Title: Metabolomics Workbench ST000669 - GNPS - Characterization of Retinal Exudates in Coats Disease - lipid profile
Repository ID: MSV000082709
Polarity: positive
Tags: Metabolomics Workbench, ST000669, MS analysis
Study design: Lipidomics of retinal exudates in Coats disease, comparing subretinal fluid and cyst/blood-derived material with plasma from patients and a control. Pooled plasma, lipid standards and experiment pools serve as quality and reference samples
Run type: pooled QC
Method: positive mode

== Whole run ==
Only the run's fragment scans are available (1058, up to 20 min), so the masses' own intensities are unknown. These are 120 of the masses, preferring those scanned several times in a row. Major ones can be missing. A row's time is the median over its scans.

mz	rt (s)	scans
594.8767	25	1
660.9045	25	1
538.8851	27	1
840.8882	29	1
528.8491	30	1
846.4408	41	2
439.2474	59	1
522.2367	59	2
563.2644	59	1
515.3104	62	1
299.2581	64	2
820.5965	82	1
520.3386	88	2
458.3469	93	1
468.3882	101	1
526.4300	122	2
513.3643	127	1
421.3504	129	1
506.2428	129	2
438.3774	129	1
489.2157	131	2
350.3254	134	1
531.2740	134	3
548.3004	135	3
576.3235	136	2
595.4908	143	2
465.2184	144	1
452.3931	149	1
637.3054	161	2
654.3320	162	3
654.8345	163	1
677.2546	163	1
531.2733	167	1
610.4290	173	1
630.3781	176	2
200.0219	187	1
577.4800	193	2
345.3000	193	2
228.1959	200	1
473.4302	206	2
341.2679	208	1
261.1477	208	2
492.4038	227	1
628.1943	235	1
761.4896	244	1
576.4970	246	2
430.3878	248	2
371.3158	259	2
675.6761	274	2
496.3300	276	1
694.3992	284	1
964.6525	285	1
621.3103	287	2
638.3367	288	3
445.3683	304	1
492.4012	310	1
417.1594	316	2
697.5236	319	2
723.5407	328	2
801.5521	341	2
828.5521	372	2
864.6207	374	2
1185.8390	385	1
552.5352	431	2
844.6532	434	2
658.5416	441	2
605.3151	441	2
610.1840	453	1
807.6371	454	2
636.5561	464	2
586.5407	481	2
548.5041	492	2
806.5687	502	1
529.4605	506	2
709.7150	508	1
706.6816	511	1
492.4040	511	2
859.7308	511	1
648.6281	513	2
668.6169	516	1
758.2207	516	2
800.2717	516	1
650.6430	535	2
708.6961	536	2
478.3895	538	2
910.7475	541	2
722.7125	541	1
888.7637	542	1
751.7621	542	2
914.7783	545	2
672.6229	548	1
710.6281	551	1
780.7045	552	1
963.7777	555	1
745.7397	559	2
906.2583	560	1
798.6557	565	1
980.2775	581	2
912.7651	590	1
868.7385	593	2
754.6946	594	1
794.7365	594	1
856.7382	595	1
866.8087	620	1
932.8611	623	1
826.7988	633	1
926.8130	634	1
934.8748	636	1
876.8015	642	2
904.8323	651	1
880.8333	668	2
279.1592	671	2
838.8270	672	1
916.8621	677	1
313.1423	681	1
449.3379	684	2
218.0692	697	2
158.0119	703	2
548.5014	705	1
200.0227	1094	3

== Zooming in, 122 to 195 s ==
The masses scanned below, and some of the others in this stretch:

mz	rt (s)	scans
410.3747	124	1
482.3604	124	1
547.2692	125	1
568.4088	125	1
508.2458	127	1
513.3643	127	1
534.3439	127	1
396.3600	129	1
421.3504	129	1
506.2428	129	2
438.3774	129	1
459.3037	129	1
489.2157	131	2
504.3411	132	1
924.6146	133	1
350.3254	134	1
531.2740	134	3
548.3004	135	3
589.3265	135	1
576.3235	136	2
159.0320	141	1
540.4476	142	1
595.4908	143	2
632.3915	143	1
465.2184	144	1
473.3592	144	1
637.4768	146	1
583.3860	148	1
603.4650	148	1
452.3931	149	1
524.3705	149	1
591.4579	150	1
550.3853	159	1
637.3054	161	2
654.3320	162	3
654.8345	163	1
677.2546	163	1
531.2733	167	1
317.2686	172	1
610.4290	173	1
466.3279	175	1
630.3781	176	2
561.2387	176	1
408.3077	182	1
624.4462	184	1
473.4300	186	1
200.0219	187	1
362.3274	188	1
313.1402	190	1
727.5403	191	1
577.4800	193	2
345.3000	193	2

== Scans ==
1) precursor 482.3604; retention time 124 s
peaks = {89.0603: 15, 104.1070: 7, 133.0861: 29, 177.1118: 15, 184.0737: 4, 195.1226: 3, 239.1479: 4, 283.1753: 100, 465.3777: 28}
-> Tentative composition C24H53NO6P+.

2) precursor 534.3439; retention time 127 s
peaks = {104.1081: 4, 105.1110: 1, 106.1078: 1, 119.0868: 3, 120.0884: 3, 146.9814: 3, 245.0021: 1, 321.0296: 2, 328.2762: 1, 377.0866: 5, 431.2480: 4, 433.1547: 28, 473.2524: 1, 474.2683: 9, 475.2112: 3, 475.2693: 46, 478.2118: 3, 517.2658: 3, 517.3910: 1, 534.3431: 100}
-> Neutral losses: C3H9N to 475.2693. Small ions: 104.1081 C5H14NO+.

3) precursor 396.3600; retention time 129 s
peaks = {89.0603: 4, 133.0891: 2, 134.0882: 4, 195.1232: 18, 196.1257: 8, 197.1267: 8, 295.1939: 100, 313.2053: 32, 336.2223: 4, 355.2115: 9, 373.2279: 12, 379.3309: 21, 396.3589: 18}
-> Tentative composition C21H48NO5+. What was isolated is the M+2 isotope of that ion.

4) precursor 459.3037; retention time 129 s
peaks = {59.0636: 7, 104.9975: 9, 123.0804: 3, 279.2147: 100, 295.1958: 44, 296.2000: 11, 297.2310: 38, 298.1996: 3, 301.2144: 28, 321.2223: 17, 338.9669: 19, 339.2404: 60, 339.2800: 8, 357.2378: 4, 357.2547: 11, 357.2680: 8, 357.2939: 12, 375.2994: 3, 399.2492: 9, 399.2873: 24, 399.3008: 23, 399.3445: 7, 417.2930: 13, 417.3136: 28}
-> Tentative composition C23H48KO6+. This ion alone may not settle the call.

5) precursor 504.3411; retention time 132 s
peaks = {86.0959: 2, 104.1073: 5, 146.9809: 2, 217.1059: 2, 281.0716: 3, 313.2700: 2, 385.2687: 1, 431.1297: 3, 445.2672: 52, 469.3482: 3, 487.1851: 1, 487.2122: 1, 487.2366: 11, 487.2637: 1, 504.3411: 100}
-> Tentative composition C24H52NNaO6P+. Class: Glycerophospholipids.
Peak assignments:
86.0959 C5H12N+
104.1073 C5H14NO+
445.2672 C21H43NaO6P+ (C3H9N lost)
504.3411 C24H52NNaO6P+ precursor

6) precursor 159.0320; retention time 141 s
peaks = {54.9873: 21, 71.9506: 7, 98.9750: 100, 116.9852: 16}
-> Likely inorganic or metal-containing ion.

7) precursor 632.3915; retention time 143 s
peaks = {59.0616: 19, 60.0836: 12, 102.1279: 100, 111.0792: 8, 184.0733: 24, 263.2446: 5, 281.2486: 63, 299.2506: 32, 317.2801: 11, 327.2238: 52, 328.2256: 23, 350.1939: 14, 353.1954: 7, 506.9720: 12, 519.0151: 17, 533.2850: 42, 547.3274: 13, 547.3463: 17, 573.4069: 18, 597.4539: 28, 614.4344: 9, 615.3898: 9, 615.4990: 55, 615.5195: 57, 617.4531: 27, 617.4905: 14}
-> Small ions: 102.1279 C6H16N+, 59.0616 C2H7N2+.

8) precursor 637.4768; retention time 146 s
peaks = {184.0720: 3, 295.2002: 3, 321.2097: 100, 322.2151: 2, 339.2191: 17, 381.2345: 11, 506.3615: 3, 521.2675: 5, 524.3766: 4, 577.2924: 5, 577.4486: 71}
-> Candidate ion formulas, none certain: C36H65N2O7+ 0.16.

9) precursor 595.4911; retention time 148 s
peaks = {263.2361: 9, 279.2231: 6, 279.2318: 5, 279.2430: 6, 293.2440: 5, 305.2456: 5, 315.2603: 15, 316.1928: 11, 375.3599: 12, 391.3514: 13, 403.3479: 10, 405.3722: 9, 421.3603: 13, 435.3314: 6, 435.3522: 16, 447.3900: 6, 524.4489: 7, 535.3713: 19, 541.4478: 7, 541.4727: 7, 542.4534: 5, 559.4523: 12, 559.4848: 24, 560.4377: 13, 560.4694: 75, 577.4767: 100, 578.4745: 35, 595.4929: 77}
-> Composition C36H67O6+; not identified further. This scan alone may not settle the call.

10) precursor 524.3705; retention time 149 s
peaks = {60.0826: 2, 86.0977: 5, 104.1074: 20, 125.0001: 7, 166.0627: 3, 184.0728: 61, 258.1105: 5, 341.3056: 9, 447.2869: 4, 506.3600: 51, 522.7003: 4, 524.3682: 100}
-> [M+H]+ of LPC 18:0, C26H54NO7P (rule-based lipid annotation).
Peak assignments:
104.1074 C5H14NO+
125.0001 C2H6O4P+
166.0627 C5H13NO3P+
184.0728 C5H15NO4P+
341.3056 C21H41O3+
447.2869 C23H44O6P+
506.3600 C26H53NO6P+ (H2O lost)
524.3682 C26H55NO7P+ precursor

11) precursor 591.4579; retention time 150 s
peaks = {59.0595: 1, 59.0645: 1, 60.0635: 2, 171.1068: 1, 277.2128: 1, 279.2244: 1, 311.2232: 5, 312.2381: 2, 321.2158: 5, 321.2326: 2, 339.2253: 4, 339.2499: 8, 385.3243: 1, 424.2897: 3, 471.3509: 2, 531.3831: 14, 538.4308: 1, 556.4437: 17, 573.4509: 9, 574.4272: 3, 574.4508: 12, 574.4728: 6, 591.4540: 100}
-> Neutral losses: H2O to 573.4509. Small ions: 59.0595 C2H7N2+.

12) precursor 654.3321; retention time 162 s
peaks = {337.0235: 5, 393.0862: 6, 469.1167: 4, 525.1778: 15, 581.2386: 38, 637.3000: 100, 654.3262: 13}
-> Tentative composition C33H54NO8P2+.

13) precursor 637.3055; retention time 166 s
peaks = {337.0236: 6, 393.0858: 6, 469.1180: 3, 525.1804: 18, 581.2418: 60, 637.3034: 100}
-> Tentative composition C33H51O8P2+. This ion alone may not settle the call.
Peak assignments:
393.0858 C15H23O8P2+
469.1180 C21H27O8P2+
525.1804 C25H35O8P2+
581.2418 C29H43O8P2+ (C4H8 lost)
637.3034 C33H51O8P2+ precursor

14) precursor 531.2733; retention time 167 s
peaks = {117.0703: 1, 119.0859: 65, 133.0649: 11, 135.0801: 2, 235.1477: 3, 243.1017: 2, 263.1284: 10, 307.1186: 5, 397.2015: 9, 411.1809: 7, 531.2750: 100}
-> Small ions: 119.0859 C9H11+. Candidate ion formulas, none certain: C33H39O6+ 0.24.

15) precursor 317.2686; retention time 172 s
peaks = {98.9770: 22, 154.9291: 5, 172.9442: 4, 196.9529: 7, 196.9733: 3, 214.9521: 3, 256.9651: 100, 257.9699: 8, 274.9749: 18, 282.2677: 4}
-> Ion C18H37O4+, likely [M+H]+ of C18H36O4; structure open. Some main peaks are unassigned, so the spectrum may be mixed.

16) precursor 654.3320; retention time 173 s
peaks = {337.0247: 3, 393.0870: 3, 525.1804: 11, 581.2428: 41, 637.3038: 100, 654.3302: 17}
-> [M+NH4]+ of C33H50O8P2; best candidate, uncertain: CC(C)(C)c1ccc(OP2(=O)OCC3(CO2)COP(=O)(Oc2ccc(C(C)(C)C)cc2C(C)(C)C)OC3)c(C(C)(C)C)c1. This scan alone may not settle the call.
Peak assignments:
525.1804 C25H35O8P2+
581.2428 C29H43O8P2+ (C4H11N lost)
637.3038 C33H51O8P2+ (NH3 lost)
654.3302 C33H54NO8P2+ precursor
Possible structures for C33H50O8P2 [M+NH4]+ (probability):
0.56 CC(C)(C)c1ccc(OP2(=O)OCC3(CO2)COP(=O)(Oc2ccc(C(C)(C)C)cc2C(C)(C)C)OC3)c(C(C)(C)C)c1
0.44 something else

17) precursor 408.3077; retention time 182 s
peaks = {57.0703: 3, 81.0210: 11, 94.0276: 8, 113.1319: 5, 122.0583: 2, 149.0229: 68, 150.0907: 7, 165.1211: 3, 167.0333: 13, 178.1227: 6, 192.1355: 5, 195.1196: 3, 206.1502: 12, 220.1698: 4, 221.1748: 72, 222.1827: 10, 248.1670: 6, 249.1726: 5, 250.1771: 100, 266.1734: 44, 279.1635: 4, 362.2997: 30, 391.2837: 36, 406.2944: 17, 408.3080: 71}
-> Neutral losses: NH3 to 391.2837. Small ions: 113.1319 C8H17+. Candidate ion formulas, none certain: C22H43NNaO4+ 0.12.

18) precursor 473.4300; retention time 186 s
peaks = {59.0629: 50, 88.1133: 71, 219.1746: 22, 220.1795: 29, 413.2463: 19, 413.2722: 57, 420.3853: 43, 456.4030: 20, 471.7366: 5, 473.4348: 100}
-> Neutral losses: NH3 to 456.4030. Small ions: 88.1133 C5H14N+.

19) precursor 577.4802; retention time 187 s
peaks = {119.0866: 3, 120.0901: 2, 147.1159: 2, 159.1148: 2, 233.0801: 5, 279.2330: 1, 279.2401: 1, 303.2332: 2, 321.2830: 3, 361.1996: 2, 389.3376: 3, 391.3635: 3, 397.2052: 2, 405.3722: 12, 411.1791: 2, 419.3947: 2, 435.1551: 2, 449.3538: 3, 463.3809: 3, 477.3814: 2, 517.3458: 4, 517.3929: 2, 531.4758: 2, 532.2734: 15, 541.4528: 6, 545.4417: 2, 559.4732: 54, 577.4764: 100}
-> Neutral losses: H2O to 559.4732. Small ions: 119.0866 C9H11+.

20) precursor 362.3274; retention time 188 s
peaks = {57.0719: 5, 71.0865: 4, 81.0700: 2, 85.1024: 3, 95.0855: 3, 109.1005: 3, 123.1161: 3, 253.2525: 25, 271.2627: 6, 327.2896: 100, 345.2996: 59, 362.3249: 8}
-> Likely the lipid MG 17:0 (C20H40O4, [M+NH4]+).
Peak assignments:
71.0865 C5H11+
253.2525 C17H33O+
271.2627 C17H35O2+ (C3H9NO2 lost)
327.2896 C20H39O3+ (H2O + NH3 lost)
345.2996 C20H41O4+ (NH3 lost)
362.3249 C20H44NO4+ precursor

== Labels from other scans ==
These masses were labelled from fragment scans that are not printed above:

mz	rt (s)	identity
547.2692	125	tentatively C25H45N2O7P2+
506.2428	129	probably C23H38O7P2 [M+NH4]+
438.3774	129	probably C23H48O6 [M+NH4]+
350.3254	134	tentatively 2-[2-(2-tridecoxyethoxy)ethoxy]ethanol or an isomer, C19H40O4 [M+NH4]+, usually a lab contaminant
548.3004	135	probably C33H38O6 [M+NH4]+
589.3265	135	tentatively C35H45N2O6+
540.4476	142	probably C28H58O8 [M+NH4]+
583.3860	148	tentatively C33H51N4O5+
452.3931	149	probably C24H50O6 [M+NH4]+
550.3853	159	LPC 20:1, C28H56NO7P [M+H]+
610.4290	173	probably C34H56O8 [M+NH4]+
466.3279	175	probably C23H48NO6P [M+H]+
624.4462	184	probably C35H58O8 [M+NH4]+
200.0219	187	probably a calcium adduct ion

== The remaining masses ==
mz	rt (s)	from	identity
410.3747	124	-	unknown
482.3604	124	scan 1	tentatively C24H53NO6P+
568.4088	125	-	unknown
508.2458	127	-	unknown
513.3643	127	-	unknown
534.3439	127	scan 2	unknown
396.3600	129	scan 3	perhaps an isotope peak of C21H48NO5+
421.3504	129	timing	probably [M+H]+ of the molecule that gives 438.3774 (C23H48O6)
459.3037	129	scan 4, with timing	probably [M+K]+ of the molecule that gives 438.3774 (C23H48O6)
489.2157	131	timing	probably [M+H]+ of the molecule that gives 506.2428 (C23H38O7P2)
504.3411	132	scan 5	tentatively C24H52NNaO6P+
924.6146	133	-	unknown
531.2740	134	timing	probably [M+H]+ of the molecule that gives 548.3004 (C33H38O6)
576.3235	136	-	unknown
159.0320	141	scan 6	probably an inorganic or metal-containing ion
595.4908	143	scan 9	probably C36H67O6+
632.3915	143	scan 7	unknown
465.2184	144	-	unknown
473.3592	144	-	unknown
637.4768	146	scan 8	unknown
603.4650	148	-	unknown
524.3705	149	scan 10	LPC 18:0, C26H54NO7P [M+H]+
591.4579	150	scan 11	unknown
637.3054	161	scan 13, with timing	probably [M+H]+ of the molecule that gives 654.3320 (C33H50O8P2), usually a lab contaminant
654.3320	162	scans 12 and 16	tentatively CC(C)(C)c1ccc(OP2(=O)OCC3(CO2)COP(=O)(Oc2ccc(C(C)(C)C)cc2C(C)(C)C)OC3)c(C(C)(C)C)c1, C33H50O8P2 [M+NH4]+, usually a lab contaminant
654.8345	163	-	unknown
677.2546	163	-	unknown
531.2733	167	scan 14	unknown
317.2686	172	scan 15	probably C18H36O4 [M+H]+ (the spectrum may be mixed)
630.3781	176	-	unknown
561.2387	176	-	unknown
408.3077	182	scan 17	unknown
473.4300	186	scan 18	unknown
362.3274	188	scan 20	likely MG 17:0, C20H40O4 [M+NH4]+
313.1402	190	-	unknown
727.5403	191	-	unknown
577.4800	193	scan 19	unknown
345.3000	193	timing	probably [M+H]+ of the molecule that gives 362.3274 (likely MG 17:0)

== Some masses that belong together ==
- At 129 s, 2 masses probably come from one molecule, C23H38O7P2: 506.2428 [M+NH4]+ and 489.2157 [M+H]+.
- At 129 s, 3 masses probably come from one molecule, C23H48O6: 438.3774 [M+NH4]+, 421.3504 [M+H]+ and 459.3037 [M+K]+.
- At 135 s, 2 masses probably come from one molecule, C33H38O6: 548.3004 [M+NH4]+ and 531.2740 [M+H]+.
- At 162 s, 2 masses probably come from one molecule, tentatively CC(C)(C)c1ccc(OP2(=O)OCC3(CO2)COP(=O)(Oc2ccc(C(C)(C)C)cc2C(C)(C)C)OC3)c(C(C)(C)C)c1 (C33H50O8P2), usually a lab contaminant: 654.3320 [M+NH4]+ and 637.3054 [M+H]+.
- At 188 s, 2 masses probably come from one molecule, likely MG 17:0 (C20H40O4): 362.3274 [M+NH4]+ and 345.3000 [M+H]+.